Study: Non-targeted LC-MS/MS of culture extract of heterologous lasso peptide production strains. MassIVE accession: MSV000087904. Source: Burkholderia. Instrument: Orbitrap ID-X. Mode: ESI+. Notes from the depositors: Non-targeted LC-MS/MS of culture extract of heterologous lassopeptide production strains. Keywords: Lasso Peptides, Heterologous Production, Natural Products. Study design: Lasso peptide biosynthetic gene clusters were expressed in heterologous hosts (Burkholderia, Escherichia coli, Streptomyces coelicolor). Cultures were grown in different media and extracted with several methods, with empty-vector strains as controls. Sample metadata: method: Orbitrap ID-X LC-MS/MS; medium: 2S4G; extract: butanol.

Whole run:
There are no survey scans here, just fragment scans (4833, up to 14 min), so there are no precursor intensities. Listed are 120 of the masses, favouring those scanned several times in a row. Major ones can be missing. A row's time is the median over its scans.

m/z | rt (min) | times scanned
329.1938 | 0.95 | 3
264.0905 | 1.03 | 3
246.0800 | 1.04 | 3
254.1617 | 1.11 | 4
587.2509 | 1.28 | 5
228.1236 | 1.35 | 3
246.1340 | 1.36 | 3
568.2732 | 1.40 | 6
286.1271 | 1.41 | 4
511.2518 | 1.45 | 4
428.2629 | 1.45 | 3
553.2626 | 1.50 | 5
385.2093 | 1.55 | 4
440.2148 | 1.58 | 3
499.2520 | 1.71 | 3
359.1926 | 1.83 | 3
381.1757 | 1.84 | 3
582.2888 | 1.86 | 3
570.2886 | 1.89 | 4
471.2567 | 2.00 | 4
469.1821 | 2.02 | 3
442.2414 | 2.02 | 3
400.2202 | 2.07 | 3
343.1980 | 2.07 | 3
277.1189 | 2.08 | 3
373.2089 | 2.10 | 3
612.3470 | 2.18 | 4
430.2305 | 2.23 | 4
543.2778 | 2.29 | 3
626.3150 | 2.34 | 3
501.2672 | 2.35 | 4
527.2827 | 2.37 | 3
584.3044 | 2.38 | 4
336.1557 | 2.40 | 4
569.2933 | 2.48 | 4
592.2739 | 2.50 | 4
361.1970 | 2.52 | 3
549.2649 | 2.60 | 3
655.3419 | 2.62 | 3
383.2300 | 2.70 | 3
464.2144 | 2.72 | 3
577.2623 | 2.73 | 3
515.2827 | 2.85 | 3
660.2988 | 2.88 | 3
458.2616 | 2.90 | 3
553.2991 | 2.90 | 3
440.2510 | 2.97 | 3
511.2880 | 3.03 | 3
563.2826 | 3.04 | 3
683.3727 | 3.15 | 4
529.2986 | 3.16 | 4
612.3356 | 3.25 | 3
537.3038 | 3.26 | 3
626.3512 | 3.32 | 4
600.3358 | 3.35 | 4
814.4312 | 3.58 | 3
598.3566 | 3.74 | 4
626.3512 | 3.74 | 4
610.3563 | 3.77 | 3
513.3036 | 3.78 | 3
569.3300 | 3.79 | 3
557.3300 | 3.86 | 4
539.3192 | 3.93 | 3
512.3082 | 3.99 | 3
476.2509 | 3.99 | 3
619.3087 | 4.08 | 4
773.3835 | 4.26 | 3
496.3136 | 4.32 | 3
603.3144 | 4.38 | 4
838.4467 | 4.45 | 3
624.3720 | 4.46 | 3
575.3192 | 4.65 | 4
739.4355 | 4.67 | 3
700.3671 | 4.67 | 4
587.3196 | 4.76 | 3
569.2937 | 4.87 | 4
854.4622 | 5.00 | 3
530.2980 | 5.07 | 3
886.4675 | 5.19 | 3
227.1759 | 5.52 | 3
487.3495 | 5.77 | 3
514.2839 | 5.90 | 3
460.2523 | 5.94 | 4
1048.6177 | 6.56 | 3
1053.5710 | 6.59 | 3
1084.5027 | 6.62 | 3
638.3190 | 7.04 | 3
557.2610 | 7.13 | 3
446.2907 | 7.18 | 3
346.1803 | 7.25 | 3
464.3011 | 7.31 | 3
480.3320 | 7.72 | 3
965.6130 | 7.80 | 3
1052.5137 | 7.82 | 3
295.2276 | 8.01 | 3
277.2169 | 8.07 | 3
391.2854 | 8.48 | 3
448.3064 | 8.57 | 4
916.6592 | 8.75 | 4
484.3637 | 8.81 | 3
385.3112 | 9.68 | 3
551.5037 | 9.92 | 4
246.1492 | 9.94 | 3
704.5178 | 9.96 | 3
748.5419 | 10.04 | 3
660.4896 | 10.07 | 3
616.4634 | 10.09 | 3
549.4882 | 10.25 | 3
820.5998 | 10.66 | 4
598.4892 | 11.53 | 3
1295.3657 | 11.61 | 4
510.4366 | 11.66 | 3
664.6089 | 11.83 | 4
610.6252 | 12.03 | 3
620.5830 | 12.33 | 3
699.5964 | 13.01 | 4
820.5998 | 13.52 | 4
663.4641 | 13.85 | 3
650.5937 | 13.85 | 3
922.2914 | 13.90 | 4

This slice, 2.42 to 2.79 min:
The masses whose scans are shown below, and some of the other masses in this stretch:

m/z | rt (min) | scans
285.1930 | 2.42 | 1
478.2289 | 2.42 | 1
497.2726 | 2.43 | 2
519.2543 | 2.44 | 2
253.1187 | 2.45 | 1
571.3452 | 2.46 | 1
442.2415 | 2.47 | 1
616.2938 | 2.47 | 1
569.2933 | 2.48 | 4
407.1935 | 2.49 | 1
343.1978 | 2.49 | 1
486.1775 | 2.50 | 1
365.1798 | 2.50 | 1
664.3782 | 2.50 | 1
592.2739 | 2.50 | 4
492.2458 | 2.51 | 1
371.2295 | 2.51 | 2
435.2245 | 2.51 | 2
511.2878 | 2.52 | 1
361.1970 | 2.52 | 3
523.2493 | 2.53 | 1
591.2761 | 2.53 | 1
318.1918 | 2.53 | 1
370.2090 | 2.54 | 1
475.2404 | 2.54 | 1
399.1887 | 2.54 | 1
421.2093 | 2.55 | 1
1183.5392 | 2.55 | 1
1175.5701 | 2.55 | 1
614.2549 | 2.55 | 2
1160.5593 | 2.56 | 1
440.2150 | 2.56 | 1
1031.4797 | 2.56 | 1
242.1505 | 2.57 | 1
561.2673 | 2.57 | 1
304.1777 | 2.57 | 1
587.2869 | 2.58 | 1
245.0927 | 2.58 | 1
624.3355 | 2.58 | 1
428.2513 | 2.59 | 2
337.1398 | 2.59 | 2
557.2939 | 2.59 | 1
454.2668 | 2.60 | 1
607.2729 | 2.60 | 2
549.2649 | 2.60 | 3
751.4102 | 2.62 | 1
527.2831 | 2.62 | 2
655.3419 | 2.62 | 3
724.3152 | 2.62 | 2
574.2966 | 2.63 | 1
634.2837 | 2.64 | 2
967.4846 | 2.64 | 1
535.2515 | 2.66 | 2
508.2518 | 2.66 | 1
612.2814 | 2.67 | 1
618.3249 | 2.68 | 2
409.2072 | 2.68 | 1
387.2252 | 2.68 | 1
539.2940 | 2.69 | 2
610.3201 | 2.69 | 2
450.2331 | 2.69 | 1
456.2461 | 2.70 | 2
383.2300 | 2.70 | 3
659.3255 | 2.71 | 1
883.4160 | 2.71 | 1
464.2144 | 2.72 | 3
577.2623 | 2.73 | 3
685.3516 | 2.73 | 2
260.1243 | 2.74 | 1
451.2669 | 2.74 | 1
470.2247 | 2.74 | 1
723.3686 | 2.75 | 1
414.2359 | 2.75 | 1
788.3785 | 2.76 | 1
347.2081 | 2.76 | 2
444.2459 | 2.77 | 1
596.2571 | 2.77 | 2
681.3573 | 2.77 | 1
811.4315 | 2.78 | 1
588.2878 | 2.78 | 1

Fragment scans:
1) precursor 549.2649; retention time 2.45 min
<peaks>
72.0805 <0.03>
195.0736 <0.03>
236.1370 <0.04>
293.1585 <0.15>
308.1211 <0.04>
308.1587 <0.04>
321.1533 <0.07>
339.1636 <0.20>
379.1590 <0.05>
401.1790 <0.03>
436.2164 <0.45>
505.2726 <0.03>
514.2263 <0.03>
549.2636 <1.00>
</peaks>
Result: [M+Na]+ of C23H38N6O8; a weak lead is CC(C)CC(NC(=O)CN)C(=O)NC(C)C(=O)NCC(=O)N1CCCC1C(=O)N1C(O)CCC1C(=O)O or something close to it. Class: Polypeptides.
Peak formulas, by exact mass:
- 72.0805 = C4H10N+
- 195.0736 = C7H12N2NaO3+
- 236.1370 = C10H19N3NaO2+
- 308.1587 = C13H23N3NaO4+
- 379.1590 = C15H24N4NaO6+
- 436.2164 = C18H31N5NaO6+
- 549.2636 = C23H38N6NaO8+ precursor

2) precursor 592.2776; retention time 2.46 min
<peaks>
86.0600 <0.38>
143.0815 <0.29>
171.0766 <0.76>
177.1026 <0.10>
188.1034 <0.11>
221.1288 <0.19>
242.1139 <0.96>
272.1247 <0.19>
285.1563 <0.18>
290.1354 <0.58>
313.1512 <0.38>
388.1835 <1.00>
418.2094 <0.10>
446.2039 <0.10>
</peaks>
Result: Formula candidates: C31H38N5O7+ 0.09. Small ions: 171.0766 C7H11N2O3+, 143.0815 C6H11N2O2+, 86.0600 C4H8NO+.

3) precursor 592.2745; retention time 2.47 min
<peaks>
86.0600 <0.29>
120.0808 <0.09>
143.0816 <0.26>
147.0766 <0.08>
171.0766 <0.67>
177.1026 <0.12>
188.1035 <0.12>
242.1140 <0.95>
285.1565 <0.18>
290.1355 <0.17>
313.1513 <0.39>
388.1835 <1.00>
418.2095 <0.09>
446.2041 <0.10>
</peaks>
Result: Tentative composition C26H43KN5O8+. Another ion of the same compound would help confirm this.
Peak formulas, by exact mass:
- 86.0600 = C4H8NO+
- 120.0808 = C8H10N+
- 143.0816 = C6H11N2O2+
- 147.0766 = C5H11N2O3+
- 171.0766 = C7H11N2O3+
- 177.1026 = C10H13N2O+
- 188.1035 = C7H14N3O3+
- 242.1140 = C10H16N3O4+
- 446.2041 = C21H33KN3O5+

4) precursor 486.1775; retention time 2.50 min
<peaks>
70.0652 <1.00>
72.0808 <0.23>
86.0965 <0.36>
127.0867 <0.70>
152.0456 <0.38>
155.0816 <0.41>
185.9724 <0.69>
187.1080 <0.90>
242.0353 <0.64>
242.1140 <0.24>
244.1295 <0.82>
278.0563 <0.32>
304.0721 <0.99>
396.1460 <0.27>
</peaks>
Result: Formula candidates: C26H24N5O5+ 0.08. Small ions: 155.0816 C7H11N2O2+, 152.0456 C6H6N3O2+, 127.0867 C6H11N2O+, 86.0965 C5H12N+, 72.0808 C4H10N+, 70.0652 C4H8N+. Often a marker: 86.0965 (leucine or isoleucine immonium), 70.0652 (proline immonium); isomers are possible.

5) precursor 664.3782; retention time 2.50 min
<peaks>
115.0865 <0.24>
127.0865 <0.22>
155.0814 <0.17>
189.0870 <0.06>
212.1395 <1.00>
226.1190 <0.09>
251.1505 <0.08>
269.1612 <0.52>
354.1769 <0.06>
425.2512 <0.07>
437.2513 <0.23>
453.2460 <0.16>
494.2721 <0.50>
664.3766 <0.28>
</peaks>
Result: Small ions: 155.0814 C7H11N2O2+, 127.0865 C6H11N2O+, 115.0865 C5H11N2O+.

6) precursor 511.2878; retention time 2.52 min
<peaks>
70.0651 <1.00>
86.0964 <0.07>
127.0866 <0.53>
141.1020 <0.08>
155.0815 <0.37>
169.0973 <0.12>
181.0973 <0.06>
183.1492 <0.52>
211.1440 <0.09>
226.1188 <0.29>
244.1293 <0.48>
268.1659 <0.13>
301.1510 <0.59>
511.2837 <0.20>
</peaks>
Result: Formula candidates: C23H39N6O7+ 0.19. Small ions: 169.0973 C8H13N2O2+, 155.0815 C7H11N2O2+, 141.1020 C7H13N2O+, 127.0866 C6H11N2O+, 86.0964 C5H12N+, 70.0651 C4H8N+. Often a marker: 70.0651 (proline immonium); isomers are possible.

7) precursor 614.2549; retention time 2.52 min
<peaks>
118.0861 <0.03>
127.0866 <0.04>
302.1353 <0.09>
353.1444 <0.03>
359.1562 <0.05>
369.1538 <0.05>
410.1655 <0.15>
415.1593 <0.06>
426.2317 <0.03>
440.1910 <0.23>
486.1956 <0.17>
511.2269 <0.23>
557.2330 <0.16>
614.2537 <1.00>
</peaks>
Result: Likely formula C26H37N7O9 ([M+Na]+, ion C26H37N7NaO9+).
Peak formulas, by exact mass:
- 118.0861 = C5H12NO2+
- 127.0866 = C6H11N2O+
- 359.1562 = C14H23N4O7+
- 410.1655 = C15H25N5NaO7+
- 415.1593 = C18H24N4NaO6+
- 511.2269 = C23H32N6NaO6+
- 557.2330 = C24H34N6NaO8+ (C2H3NO lost)
- 614.2537 = C26H37N7NaO9+ precursor
Possible structures for C26H37N7O9 [M+Na]+ (probability):
- CC(NC(=O)CNC(=O)C1CC(O)CN1C(=O)C(Cc1ccccc1)NC(=O)CN)C(=O)NC(C)C(=O)NCC(=O)O (in silico) 0.13
- something else 0.87

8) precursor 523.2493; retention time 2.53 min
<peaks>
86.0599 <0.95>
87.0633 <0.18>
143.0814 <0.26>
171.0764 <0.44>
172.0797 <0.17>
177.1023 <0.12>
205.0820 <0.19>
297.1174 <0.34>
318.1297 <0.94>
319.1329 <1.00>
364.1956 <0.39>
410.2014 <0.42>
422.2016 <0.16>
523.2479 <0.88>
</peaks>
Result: Small ions: 171.0764 C7H11N2O3+, 143.0814 C6H11N2O2+, 86.0599 C4H8NO+.

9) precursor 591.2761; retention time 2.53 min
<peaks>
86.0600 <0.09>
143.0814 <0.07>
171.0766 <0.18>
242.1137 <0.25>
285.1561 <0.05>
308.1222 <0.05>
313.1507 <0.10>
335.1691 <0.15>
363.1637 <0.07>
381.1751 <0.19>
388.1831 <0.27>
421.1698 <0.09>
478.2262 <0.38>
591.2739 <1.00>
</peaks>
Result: Small ions: 171.0766 C7H11N2O3+, 143.0814 C6H11N2O2+, 86.0600 C4H8NO+.

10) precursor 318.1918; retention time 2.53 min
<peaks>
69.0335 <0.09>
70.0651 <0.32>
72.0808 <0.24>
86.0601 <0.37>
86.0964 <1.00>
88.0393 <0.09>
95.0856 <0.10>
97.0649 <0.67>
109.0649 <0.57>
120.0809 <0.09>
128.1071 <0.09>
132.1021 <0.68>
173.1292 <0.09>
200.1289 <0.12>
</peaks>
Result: Likely formula C15H27NO6 ([M+H]+, ion C15H28NO6+). Class: Carboxylic acids and derivatives.
Peak formulas, by exact mass:
- 69.0335 = C4H5O+
- 70.0651 = C4H8N+
- 72.0808 = C4H10N+
- 86.0601 = C4H8NO+
- 86.0964 = C5H12N+
- 88.0393 = C3H6NO2+
- 95.0856 = C7H11+
- 97.0649 = C6H9O+
- 109.0649 = C7H9O+
- 120.0809 = C8H10N+
- 128.1071 = C7H14NO+
- 132.1021 = C6H14NO2+
- 200.1289 = C10H18NO3+

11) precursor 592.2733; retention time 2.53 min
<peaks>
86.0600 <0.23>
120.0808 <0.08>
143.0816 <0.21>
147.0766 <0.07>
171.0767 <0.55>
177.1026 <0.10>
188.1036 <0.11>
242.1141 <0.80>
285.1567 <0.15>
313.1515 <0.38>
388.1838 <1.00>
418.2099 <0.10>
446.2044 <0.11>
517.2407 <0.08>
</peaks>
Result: Comes out with scan 7, and the two masses fit one molecule, C26H37N7O9, as [M+Na]+ there and [M+H]+ here. That would make the ion C26H38N7O9+.
Peak formulas, by exact mass:
- 86.0600 = C4H8NO+
- 120.0808 = C8H10N+
- 143.0816 = C6H11N2O2+
- 147.0766 = C5H11N2O3+
- 171.0767 = C7H11N2O3+
- 177.1026 = C10H13N2O+
- 188.1036 = C7H14N3O3+
- 285.1567 = C12H21N4O4+
- 313.1515 = C13H21N4O5+
- 388.1838 = C15H26N5O7+
- 446.2044 = C21H28N5O6+
- 517.2407 = C24H33N6O7+ (C2H5NO2 lost)
Possible structures for C26H37N7O9 [M+H]+ (probability):
- CC(NC(=O)CNC(=O)C1CC(O)CN1C(=O)C(Cc1ccccc1)NC(=O)CN)C(=O)NC(C)C(=O)NCC(=O)O (in silico) 0.15
- something else 0.85

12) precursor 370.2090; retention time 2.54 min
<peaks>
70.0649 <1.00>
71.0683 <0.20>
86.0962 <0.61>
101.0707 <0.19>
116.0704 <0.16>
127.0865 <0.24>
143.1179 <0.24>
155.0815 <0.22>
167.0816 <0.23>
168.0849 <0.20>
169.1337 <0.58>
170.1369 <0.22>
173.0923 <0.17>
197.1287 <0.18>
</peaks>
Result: Tentative composition C16H28N5O5+. Another ion of the same compound would help confirm this.
Peak formulas, by exact mass:
- 70.0649 = C4H8N+
- 86.0962 = C5H12N+
- 101.0707 = C4H9N2O+
- 116.0704 = C5H10NO2+
- 127.0865 = C6H11N2O+
- 143.1179 = C7H15N2O+
- 155.0815 = C7H11N2O2+
- 167.0816 = C8H11N2O2+
- 169.1337 = C9H17N2O+
- 173.0923 = C7H13N2O3+
- 197.1287 = C10H17N2O2+

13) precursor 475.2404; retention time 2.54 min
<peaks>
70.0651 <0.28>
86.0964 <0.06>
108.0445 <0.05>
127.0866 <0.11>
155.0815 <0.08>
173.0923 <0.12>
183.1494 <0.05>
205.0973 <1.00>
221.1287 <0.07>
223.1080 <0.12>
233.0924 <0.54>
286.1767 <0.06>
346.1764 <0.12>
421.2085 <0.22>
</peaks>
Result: Tentative composition C20H35N4O9+. This spectrum alone may not be enough to confirm it.
Peak formulas, by exact mass:
- 70.0651 = C4H8N+
- 86.0964 = C5H12N+
- 108.0445 = C6H6NO+
- 127.0866 = C6H11N2O+
- 155.0815 = C7H11N2O2+
- 173.0923 = C7H13N2O3+
- 183.1494 = C10H19N2O+
- 205.0973 = C11H13N2O2+
- 221.1287 = C12H17N2O2+
- 223.1080 = C11H15N2O3+
- 233.0924 = C12H13N2O3+
- 286.1767 = C13H24N3O4+
- 346.1764 = C18H24N3O4+
- 421.2085 = C20H29N4O6+ (3 H2O lost)

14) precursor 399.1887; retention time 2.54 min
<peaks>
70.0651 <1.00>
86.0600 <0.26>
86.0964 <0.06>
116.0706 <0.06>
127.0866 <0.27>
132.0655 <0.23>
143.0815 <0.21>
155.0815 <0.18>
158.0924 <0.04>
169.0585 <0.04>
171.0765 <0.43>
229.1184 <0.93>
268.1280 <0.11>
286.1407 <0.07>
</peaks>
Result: Likely formula C17H26N4O7 ([M+H]+, ion C17H27N4O7+).
Peak formulas, by exact mass:
- 70.0651 = C4H8N+
- 86.0600 = C4H8NO+
- 86.0964 = C5H12N+
- 116.0706 = C5H10NO2+
- 127.0866 = C6H11N2O+
- 132.0655 = C5H10NO3+
- 143.0815 = C6H11N2O2+
- 155.0815 = C7H11N2O2+
- 158.0924 = C6H12N3O2+
- 171.0765 = C7H11N2O3+
- 229.1184 = C10H17N2O4+
- 286.1407 = C12H20N3O5+

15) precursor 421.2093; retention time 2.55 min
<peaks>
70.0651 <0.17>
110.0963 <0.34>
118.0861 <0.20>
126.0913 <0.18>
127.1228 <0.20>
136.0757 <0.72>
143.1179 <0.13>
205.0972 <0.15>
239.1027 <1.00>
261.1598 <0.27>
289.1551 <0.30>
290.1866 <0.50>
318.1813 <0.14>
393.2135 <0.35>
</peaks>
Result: Tentative composition C20H29N4O6+. Another ion of the same compound would help confirm this.
Peak formulas, by exact mass:
- 70.0651 = C4H8N+
- 110.0963 = C7H12N+
- 118.0861 = C5H12NO2+
- 126.0913 = C7H12NO+
- 127.1228 = C7H15N2+
- 136.0757 = C8H10NO+
- 143.1179 = C7H15N2O+
- 205.0972 = C11H13N2O2+
- 239.1027 = C11H15N2O4+
- 261.1598 = C15H21N2O2+
- 289.1551 = C16H21N2O3+
- 290.1866 = C16H24N3O2+
- 318.1813 = C17H24N3O3+
- 393.2135 = C19H29N4O5+ (CO lost)

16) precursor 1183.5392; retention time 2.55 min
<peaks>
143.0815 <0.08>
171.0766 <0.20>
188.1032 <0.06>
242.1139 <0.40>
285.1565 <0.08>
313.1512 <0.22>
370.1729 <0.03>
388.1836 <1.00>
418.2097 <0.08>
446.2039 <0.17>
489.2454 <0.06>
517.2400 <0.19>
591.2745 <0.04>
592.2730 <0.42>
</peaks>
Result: Elutes with scan 7, and together they fit one molecule, C26H37N7O9, as [M+Na]+ there and [2M+H]+ here. So this ion is probably C52H75N14O18+.
Peak formulas, by exact mass:
- 143.0815 = C6H11N2O2+
- 171.0766 = C7H11N2O3+
- 188.1032 = C7H14N3O3+
- 242.1139 = C10H16N3O4+

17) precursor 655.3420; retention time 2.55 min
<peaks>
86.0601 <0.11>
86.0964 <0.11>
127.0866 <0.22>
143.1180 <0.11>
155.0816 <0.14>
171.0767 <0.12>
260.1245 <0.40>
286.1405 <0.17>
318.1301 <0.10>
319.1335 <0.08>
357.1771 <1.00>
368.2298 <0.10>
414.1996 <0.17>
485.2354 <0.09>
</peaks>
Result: Tentative composition C28H47N8O10+.
Peak formulas, by exact mass:
- 86.0601 = C4H8NO+
- 86.0964 = C5H12N+
- 127.0866 = C6H11N2O+
- 143.1180 = C7H15N2O+
- 155.0816 = C7H11N2O2+
- 171.0767 = C7H11N2O3+
- 368.2298 = C17H30N5O4+
- 414.1996 = C17H28N5O7+
- 485.2354 = C20H33N6O8+

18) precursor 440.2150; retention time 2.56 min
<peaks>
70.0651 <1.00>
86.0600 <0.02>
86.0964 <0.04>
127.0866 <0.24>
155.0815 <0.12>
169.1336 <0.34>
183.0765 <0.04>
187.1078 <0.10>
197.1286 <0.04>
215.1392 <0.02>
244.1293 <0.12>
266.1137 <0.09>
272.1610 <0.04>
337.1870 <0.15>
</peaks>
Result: Ion formula C19H30N5O7+; adduct and structure open. Another ion of the same compound would help confirm this.
Peak formulas, by exact mass:
- 70.0651 = C4H8N+
- 127.0866 = C6H11N2O+
- 155.0815 = C7H11N2O2+
- 169.1336 = C9H17N2O+
- 187.1078 = C8H15N2O3+
- 197.1286 = C10H17N2O2+
- 244.1293 = C10H18N3O4+
- 266.1137 = C12H16N3O4+
- 337.1870 = C16H25N4O4+

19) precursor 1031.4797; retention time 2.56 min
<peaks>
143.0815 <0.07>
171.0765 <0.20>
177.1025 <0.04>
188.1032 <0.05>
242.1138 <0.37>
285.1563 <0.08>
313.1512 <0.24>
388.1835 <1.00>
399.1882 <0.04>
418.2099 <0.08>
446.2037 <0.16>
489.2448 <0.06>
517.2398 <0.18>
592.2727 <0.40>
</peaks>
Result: Small ions: 171.0765 C7H11N2O3+, 143.0815 C6H11N2O2+.

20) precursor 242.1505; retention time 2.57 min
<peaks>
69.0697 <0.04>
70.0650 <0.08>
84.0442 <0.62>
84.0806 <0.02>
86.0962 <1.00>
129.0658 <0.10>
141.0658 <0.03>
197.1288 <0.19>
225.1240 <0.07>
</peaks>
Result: Ion formula C11H20N3O3+; adduct and structure open. Class: Carboxylic acids and derivatives.
Peak formulas, by exact mass:
- 70.0650 = C4H8N+
- 84.0442 = C4H6NO+
- 86.0962 = C5H12N+
- 129.0658 = C5H9N2O2+
- 197.1288 = C10H17N2O2+ (CH3NO lost)
- 225.1240 = C11H17N2O3+ (NH3 lost)

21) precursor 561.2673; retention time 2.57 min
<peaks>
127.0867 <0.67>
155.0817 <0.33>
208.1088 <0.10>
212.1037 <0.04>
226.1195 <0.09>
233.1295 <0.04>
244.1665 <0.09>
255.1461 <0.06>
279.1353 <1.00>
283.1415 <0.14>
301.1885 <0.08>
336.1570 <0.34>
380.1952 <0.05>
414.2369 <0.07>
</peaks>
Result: Likely formula C26H36N6O8 ([M+H]+, ion C26H37N6O8+). Class: Polypeptides.
Peak formulas, by exact mass:
- 127.0867 = C6H11N2O+
- 155.0817 = C7H11N2O2+
- 208.1088 = C10H14N3O2+
- 212.1037 = C9H14N3O3+
- 226.1195 = C10H16N3O3+
- 244.1665 = C11H22N3O3+
- 255.1461 = C11H19N4O3+
- 279.1353 = C15H15N6+
- 283.1415 = C14H21NO5+•
Possible structures for C26H36N6O8 [M+H]+ (probability):
- CC(NC(=O)C1CCCN1C(=O)CN)C(=O)NCC(=O)N1CCCC1C(=O)NC(Cc1ccc(O)cc1)C(=O)O (in silico) 0.12
- something else 0.88

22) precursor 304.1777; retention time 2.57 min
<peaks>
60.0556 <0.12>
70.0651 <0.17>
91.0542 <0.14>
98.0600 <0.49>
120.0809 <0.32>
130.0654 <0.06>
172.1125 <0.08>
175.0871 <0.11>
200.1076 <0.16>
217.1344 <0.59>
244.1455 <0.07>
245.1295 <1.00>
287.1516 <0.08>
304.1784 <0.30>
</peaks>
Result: Likely N=C(N)NCCCC1NC(=O)C(Cc2ccccc2)NC1=O or a close isomer (C15H21N5O2, [M+H]+). Class: Carboxylic acids and derivatives.
Peak formulas, by exact mass:
- 70.0651 = C4H8N+
- 91.0542 = C7H7+
- 98.0600 = C5H8NO+
- 120.0809 = C8H10N+
- 130.0654 = C9H8N+
- 172.1125 = C12H14N+
- 175.0871 = C10H11N2O+
- 200.1076 = C13H14NO+
- 217.1344 = C13H17N2O+ (C2H5N3O lost)
- 244.1455 = C14H18N3O+ (CH4N2O lost)
- 245.1295 = C14H17N2O2+ (CH5N3 lost)
- 304.1784 = C15H22N5O2+ precursor

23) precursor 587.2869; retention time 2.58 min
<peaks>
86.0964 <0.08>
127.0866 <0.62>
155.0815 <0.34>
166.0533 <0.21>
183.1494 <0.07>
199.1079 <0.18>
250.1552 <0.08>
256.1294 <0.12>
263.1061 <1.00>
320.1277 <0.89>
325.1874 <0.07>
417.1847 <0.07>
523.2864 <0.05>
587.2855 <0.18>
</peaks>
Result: Small ions: 155.0815 C7H11N2O2+, 127.0866 C6H11N2O+, 86.0964 C5H12N+.

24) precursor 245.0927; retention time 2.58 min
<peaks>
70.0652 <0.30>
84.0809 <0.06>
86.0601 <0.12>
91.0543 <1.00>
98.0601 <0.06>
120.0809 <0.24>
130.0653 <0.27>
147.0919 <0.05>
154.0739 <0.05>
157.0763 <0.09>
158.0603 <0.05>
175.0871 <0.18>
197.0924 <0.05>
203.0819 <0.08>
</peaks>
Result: Likely formula C13H12N2O3 ([M+H]+, ion C13H13N2O3+).
Peak formulas, by exact mass:
- 70.0652 = C4H8N+
- 86.0601 = C4H8NO+
- 91.0543 = C7H7+
- 98.0601 = C5H8NO+
- 120.0809 = C8H10N+
- 130.0653 = C9H8N+
- 147.0919 = C9H11N2+ (C4H2O3 lost)
- 157.0763 = C10H9N2+ (C3H4O3 lost)
- 158.0603 = C10H8NO+ (C3H5NO2 lost)
- 175.0871 = C10H11N2O+ (C3H2O2 lost)
- 203.0819 = C11H11N2O2+ (C2H2O lost)
Possible structures (probability):
- 1-acetyl-3-benzylidenepiperazine-2,5-dione, CC(=O)N1CC(=O)NC(=Cc2ccccc2)C1=O as [M+H]+ 0.18
- O=C(O)CC1NC(=O)C(Cc2ccccc2)NC1=O as [M+H-H2O]+ 0.11
- something else 0.71

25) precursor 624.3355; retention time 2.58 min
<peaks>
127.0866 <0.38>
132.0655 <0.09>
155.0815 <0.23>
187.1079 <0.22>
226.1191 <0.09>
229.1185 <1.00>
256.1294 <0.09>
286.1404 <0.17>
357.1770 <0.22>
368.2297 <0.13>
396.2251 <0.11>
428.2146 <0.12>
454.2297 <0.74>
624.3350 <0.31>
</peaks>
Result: Likely formula C28H45N7O9 ([M+H]+, ion C28H46N7O9+).
Peak formulas, by exact mass:
- 127.0866 = C6H11N2O+
- 132.0655 = C5H10NO3+
- 155.0815 = C7H11N2O2+
- 187.1079 = C8H15N2O3+
- 226.1191 = C10H16N3O3+
- 229.1185 = C10H17N2O4+
- 256.1294 = C11H18N3O4+
- 357.1770 = C15H25N4O6+
- 368.2297 = C17H30N5O4+
- 396.2251 = C18H30N5O5+
- 428.2146 = C18H30N5O7+
- 454.2297 = C20H32N5O7+
- 624.3350 = C28H46N7O9+ precursor

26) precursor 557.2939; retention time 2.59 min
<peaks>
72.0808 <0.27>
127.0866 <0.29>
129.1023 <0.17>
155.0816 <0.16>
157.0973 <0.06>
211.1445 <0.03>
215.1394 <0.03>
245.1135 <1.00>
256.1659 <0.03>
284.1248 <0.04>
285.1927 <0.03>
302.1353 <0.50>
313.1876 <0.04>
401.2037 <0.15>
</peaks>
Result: Likely formula C24H40N6O9 ([M+H]+, ion C24H41N6O9+). Class: Polypeptides.
Peak formulas, by exact mass:
- 72.0808 = C4H10N+
- 127.0866 = C6H11N2O+
- 129.1023 = C6H13N2O+
- 155.0816 = C7H11N2O2+
- 157.0973 = C7H13N2O2+
- 245.1135 = C10H17N2O5+
- 284.1248 = C12H18N3O5+
- 302.1353 = C12H20N3O6+
- 313.1876 = C14H25N4O4+
- 401.2037 = C17H29N4O7+
Possible structures for C24H40N6O9 [M+H]+ (probability):
- CC(C)C(NC(=O)CN)C(=O)NC(C(=O)NCC(=O)N1CCCC1C(=O)NC(CCC(=O)O)C(=O)O)C(C)C (in silico) 0.13
- CC(C)C(N)C(=O)NCC(=O)NC(C(=O)NCC(=O)N1CCCC1C(=O)NC(CCC(=O)O)C(=O)O)C(C)C (in silico) 0.04
- something else 0.83

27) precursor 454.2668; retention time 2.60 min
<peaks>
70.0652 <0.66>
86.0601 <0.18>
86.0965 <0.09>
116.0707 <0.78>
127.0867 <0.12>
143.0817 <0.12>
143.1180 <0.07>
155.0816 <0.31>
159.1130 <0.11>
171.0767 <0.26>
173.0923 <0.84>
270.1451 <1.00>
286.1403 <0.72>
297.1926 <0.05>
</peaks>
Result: Likely formula C21H35N5O6 ([M+H]+, ion C21H36N5O6+).
Peak formulas, by exact mass:
- 70.0652 = C4H8N+
- 86.0601 = C4H8NO+
- 86.0965 = C5H12N+
- 116.0707 = C5H10NO2+
- 127.0867 = C6H11N2O+
- 143.0817 = C6H11N2O2+
- 143.1180 = C7H15N2O+
- 155.0816 = C7H11N2O2+
- 159.1130 = C7H15N2O2+
- 171.0767 = C7H11N2O3+
- 173.0923 = C7H13N2O3+
- 270.1451 = C12H20N3O4+
- 286.1403 = C12H20N3O5+
- 297.1926 = C14H25N4O3+
Possible structures for C21H35N5O6 [M+H]+ (probability):
- CC(C)CC(NC(=O)C(C)NC(=O)C1CCCN1)C(=O)NCC(=O)N1CCCC1C(=O)O (in silico) 0.04
- CCC(C)C(NC(=O)C(C)N)C(=O)N1CCCC1C(=O)N1CCCC1C(=O)NCC(=O)O (in silico) 0.04
- CCC(C)C(NC(=O)CNC(=O)C1CCCN1)C(=O)NC(C)C(=O)N1CCCC1C(=O)O (in silico) 0.03
- something else 0.89

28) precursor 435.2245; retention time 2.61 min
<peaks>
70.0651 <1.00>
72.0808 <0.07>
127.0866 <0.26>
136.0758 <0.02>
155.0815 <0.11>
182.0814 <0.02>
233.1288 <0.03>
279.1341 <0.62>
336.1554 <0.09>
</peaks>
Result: Likely formula C21H30N4O6 ([M+H]+, ion C21H31N4O6+). Class: Polypeptides.
Peak formulas, by exact mass:
- 70.0651 = C4H8N+
- 72.0808 = C4H10N+
- 127.0866 = C6H11N2O+
- 155.0815 = C7H11N2O2+
- 279.1341 = C14H19N2O4+
- 336.1554 = C16H22N3O5+ (C5H9NO lost)
Possible structures for C21H30N4O6 [M+H]+ (probability):
- CC(C)C(N)C(=O)NCC(=O)N1CCCC1C(=O)NC(Cc1ccc(O)cc1)C(=O)O (in silico) 0.20
- something else 0.80

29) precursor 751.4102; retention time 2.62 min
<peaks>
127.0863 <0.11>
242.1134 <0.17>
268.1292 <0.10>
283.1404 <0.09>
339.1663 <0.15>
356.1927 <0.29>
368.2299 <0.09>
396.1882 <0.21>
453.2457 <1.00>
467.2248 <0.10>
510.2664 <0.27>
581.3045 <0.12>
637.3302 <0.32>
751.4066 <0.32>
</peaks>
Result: No confident match or formula.

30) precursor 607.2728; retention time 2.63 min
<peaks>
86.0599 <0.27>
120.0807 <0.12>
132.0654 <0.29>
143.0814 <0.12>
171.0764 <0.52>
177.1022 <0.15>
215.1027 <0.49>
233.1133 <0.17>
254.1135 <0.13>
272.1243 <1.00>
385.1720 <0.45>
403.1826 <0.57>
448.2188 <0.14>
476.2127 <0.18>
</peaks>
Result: Likely formula C27H38N6O10 ([M+H]+, ion C27H39N6O10+).
Peak formulas, by exact mass:
- 86.0599 = C4H8NO+
- 120.0807 = C8H10N+
- 132.0654 = C5H10NO3+
- 143.0814 = C6H11N2O2+
- 171.0764 = C7H11N2O3+
- 177.1022 = C10H13N2O+
- 215.1027 = C9H15N2O4+
- 233.1133 = C9H17N2O5+
- 254.1135 = C11H16N3O4+
- 272.1243 = C11H18N3O5+
- 385.1720 = C16H25N4O7+
- 403.1826 = C16H27N4O8+
- 476.2127 = C22H30N5O7+
Possible structures for C27H38N6O10 [M+H]+ (probability):
- CC(O)C(NC(=O)CNC(=O)C1CC(O)CN1C(=O)C(Cc1ccccc1)NC(=O)CN)C(=O)N1CC(O)CC1C(=O)O (in silico) 0.18
- something else 0.82

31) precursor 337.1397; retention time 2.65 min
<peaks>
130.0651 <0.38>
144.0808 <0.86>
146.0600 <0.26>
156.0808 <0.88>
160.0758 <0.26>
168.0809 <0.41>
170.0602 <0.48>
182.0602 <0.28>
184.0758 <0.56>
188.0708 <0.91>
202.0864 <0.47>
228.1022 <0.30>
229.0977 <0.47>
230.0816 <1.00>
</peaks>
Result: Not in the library, but it fragments like 1-beta-D-Glucopyranosyl-L-tryptophan (NC(Cc1cn(C2OC(CO)C(O)C(O)C2O)c2ccccc12)C(=O)O) offset by -30.0106 = -CH2O. Formula C16H20N2O6, [M+H]+. The scaffold is a hypothesis.
Peak formulas, by exact mass:
- 130.0651 = C9H8N+
- 144.0808 = C10H10N+
- 146.0600 = C9H8NO+
- 156.0808 = C11H10N+
- 160.0758 = C10H10NO+
- 168.0809 = C12H10N+
- 170.0602 = C11H8NO+
- 182.0602 = C12H8NO+
- 184.0758 = C12H10NO+
- 188.0708 = C11H10NO2+
- 202.0864 = C12H12NO2+
- 228.1022 = C14H14NO2+
- 229.0977 = C13H13N2O2+
- 230.0816 = C13H12NO3+

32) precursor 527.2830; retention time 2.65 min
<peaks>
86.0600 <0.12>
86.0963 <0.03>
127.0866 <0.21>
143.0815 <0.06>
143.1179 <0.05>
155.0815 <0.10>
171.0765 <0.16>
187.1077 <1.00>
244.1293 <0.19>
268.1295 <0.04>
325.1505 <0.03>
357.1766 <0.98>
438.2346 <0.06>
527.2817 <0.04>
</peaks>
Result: This mass peaks at the same time as that of scan 1, and together they fit one molecule, C23H38N6O8, as [M+Na]+ there and [M+H]+ here. That would make the ion C23H39N6O8+.
Peak formulas, by exact mass:
- 86.0600 = C4H8NO+
- 127.0866 = C6H11N2O+
- 143.0815 = C6H11N2O2+
- 143.1179 = C7H15N2O+
- 155.0815 = C7H11N2O2+
- 171.0765 = C7H11N2O3+
- 187.1077 = C8H15N2O3+
- 244.1293 = C10H18N3O4+
- 268.1295 = C12H18N3O4+
- 357.1766 = C15H25N4O6+
- 438.2346 = C20H32N5O6+ (C3H7NO2 lost)
- 527.2817 = C23H39N6O8+ precursor
Possible structures for C23H38N6O8 [M+H]+ (probability):
- CC(C)CC(NC(=O)CN)C(=O)N1CC(O)CC1C(=O)NCC(=O)N1CCCC1C(=O)NC(C)C(=O)O (in silico) 0.08
- CCC(C)C(NC(=O)CN)C(=O)N1CC(O)CC1C(=O)NCC(=O)N1CCCC1C(=O)NC(C)C(=O)O (in silico) 0.04
- something else 0.88

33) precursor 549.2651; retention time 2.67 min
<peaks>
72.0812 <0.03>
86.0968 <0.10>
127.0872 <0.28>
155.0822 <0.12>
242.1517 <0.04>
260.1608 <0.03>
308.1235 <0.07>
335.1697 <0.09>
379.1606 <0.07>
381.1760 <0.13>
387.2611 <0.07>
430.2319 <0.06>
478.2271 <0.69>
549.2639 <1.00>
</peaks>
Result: Likely formula C23H38N6O8 ([M+Na]+, ion C23H38N6NaO8+). Another ion of the same compound would help confirm this.
Peak formulas, by exact mass:
- 72.0812 = C4H10N+
- 86.0968 = C5H12N+
- 127.0872 = C6H11N2O+
- 242.1517 = C14H21NNaO+
- 260.1608 = C11H22N3O4+
- 308.1235 = C14H18N3O5+
- 430.2319 = C21H33N3NaO5+
- 478.2271 = C20H33N5NaO7+ (C3H5NO lost)
- 549.2639 = C23H38N6NaO8+ precursor

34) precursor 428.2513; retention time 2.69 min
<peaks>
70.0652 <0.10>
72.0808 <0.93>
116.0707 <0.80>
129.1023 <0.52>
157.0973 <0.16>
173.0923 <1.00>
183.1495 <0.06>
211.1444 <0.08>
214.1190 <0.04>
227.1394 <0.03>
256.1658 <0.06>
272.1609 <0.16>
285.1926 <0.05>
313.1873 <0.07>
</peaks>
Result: Likely formula C19H33N5O6 ([M+H]+, ion C19H34N5O6+).
Peak formulas, by exact mass:
- 70.0652 = C4H8N+
- 72.0808 = C4H10N+
- 116.0707 = C5H10NO2+
- 129.1023 = C6H13N2O+
- 157.0973 = C7H13N2O2+
- 173.0923 = C7H13N2O3+
- 183.1495 = C10H19N2O+
- 211.1444 = C11H19N2O2+
- 214.1190 = C9H16N3O3+
- 256.1658 = C12H22N3O3+
- 272.1609 = C12H22N3O4+
- 285.1926 = C13H25N4O3+
- 313.1873 = C14H25N4O4+
Possible structures for C19H33N5O6 [M+H]+ (probability):
- CC(C)C(NC(=O)CN)C(=O)NC(C(=O)NCC(=O)N1CCCC1C(=O)O)C(C)C (in silico) 0.17
- CC(C)C(N)C(=O)NCC(=O)NC(C(=O)NCC(=O)N1CCCC1C(=O)O)C(C)C (in silico) 0.05
- something else 0.78

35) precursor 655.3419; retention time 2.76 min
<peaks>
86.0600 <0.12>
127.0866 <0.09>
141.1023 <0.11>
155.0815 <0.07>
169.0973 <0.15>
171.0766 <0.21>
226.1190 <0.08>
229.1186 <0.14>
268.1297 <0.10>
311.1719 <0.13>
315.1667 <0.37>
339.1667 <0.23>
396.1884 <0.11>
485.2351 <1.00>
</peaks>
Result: Likely formula C28H46N8O10 ([M+H]+, ion C28H47N8O10+).
Peak formulas, by exact mass:
- 86.0600 = C4H8NO+
- 127.0866 = C6H11N2O+
- 141.1023 = C7H13N2O+
- 155.0815 = C7H11N2O2+
- 169.0973 = C8H13N2O2+
- 171.0766 = C7H11N2O3+
- 226.1190 = C10H16N3O3+
- 229.1186 = C10H17N2O4+
- 396.1884 = C17H26N5O6+
- 485.2351 = C20H33N6O8+

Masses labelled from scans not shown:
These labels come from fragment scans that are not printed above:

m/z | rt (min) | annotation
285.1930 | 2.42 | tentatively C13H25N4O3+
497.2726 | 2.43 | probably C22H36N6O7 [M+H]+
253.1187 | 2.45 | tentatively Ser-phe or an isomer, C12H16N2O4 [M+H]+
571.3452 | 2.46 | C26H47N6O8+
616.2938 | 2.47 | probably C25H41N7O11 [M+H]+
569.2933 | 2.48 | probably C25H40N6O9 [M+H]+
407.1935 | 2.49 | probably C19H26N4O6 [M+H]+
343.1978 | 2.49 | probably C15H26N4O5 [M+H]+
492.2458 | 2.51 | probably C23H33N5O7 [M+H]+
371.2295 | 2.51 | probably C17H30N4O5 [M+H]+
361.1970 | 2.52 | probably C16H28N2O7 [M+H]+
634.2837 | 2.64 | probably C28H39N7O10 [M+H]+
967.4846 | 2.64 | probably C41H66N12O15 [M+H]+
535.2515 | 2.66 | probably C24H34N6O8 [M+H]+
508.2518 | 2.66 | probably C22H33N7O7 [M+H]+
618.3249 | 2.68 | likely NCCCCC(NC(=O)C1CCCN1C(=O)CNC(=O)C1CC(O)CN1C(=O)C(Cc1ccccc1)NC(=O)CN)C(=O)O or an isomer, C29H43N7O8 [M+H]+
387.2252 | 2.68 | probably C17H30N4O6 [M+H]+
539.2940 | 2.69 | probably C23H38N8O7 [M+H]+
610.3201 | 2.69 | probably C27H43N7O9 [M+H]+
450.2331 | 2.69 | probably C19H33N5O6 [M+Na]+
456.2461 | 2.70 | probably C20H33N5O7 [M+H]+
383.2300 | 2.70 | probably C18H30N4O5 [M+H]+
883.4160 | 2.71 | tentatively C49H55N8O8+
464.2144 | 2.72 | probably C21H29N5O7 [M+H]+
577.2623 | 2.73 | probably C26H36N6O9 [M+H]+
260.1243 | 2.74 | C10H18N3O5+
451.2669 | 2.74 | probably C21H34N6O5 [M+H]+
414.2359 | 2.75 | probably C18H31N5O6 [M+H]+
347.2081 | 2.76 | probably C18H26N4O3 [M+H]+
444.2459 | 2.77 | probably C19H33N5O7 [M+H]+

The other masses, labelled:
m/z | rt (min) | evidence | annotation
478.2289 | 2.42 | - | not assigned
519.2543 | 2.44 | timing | probably [M+Na]+ of the molecule that gives 497.2726 (C22H36N6O7)
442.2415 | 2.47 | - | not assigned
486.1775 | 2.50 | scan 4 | not assigned
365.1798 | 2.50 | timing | probably [M+Na]+ of the molecule that gives 343.1978 (C15H26N4O5)
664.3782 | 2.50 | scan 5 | not assigned
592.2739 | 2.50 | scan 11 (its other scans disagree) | probably C26H37N7O9 [M+H]+
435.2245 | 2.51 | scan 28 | probably C21H30N4O6 [M+H]+
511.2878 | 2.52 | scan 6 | not assigned
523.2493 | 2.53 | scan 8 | not assigned
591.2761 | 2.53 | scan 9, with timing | probably [M+Na]+ of the molecule that gives 569.2933 (C25H40N6O9)
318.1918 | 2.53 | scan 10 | probably C15H27NO6 [M+H]+
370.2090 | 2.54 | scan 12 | tentatively C16H28N5O5+
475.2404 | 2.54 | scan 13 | tentatively C20H35N4O9+
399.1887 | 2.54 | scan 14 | probably C17H26N4O7 [M+H]+
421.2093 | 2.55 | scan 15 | tentatively C20H29N4O6+
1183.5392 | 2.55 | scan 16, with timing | probably [2M+H]+ of the molecule that gives 592.2739 (C26H37N7O9)
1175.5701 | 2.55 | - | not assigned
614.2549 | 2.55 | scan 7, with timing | probably [M+Na]+ of the molecule that gives 592.2739 (C26H37N7O9)
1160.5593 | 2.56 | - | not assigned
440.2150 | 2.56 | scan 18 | probably C19H30N5O7+
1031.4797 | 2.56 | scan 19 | not assigned
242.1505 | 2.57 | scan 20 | C11H20N3O3+
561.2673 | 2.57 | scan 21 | probably C26H36N6O8 [M+H]+
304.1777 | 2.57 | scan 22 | likely N=C(N)NCCCC1NC(=O)C(Cc2ccccc2)NC1=O or an isomer, C15H21N5O2 [M+H]+
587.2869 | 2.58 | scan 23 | not assigned
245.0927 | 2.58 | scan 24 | probably C13H12N2O3 [M+H]+
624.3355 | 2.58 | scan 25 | probably C28H45N7O9 [M+H]+
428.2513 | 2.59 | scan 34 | probably C19H33N5O6 [M+H]+
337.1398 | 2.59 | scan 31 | probably C16H20N2O6 [M+H]+
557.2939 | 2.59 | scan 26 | probably C24H40N6O9 [M+H]+
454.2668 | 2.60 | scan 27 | probably C21H35N5O6 [M+H]+
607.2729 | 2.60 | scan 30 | probably C27H38N6O10 [M+H]+
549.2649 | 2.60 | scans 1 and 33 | tentatively CC(C)CC(NC(=O)CN)C(=O)NC(C)C(=O)NCC(=O)N1CCCC1C(=O)N1C(O)CCC1C(=O)O or an isomer, C23H38N6O8 [M+Na]+
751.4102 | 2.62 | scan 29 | not assigned
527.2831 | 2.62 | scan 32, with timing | probably [M+H]+ of the molecule that gives 549.2649 (C23H38N6O8)
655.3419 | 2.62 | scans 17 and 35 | probably C28H46N8O10 [M+H]+
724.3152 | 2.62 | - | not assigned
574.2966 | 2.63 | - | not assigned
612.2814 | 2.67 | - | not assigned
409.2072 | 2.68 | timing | probably [M+Na]+ of the molecule that gives 387.2252 (C17H30N4O6)
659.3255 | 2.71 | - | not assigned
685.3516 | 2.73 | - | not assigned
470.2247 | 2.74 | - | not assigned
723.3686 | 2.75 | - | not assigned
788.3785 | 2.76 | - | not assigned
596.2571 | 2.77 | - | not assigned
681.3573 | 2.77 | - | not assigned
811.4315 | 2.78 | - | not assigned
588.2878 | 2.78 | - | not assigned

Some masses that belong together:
- At 2.43 min, 2 masses probably come from one molecule, C22H36N6O7: 497.2726 [M+H]+ and 519.2543 [M+Na]+.
- At 2.48 min, 2 masses probably come from one molecule, C25H40N6O9: 569.2933 [M+H]+ and 591.2761 [M+Na]+.
- At 2.49 min, 2 masses probably come from one molecule, C15H26N4O5: 343.1978 [M+H]+ and 365.1798 [M+Na]+.
- At 2.50 min, 3 masses probably come from one molecule, C26H37N7O9: 592.2739 [M+H]+, 614.2549 [M+Na]+ and 1183.5392 [2M+H]+.
- At 2.60 min, 2 masses probably come from one molecule, tentatively CC(C)CC(NC(=O)CN)C(=O)NC(C)C(=O)NCC(=O)N1CCCC1C(=O)N1C(O)CCC1C(=O)O or an isomer (C23H38N6O8): 549.2649 [M+Na]+ and 527.2831 [M+H]+.
- At 2.68 min, 2 masses probably come from one molecule, C17H30N4O6: 387.2252 [M+H]+ and 409.2072 [M+Na]+.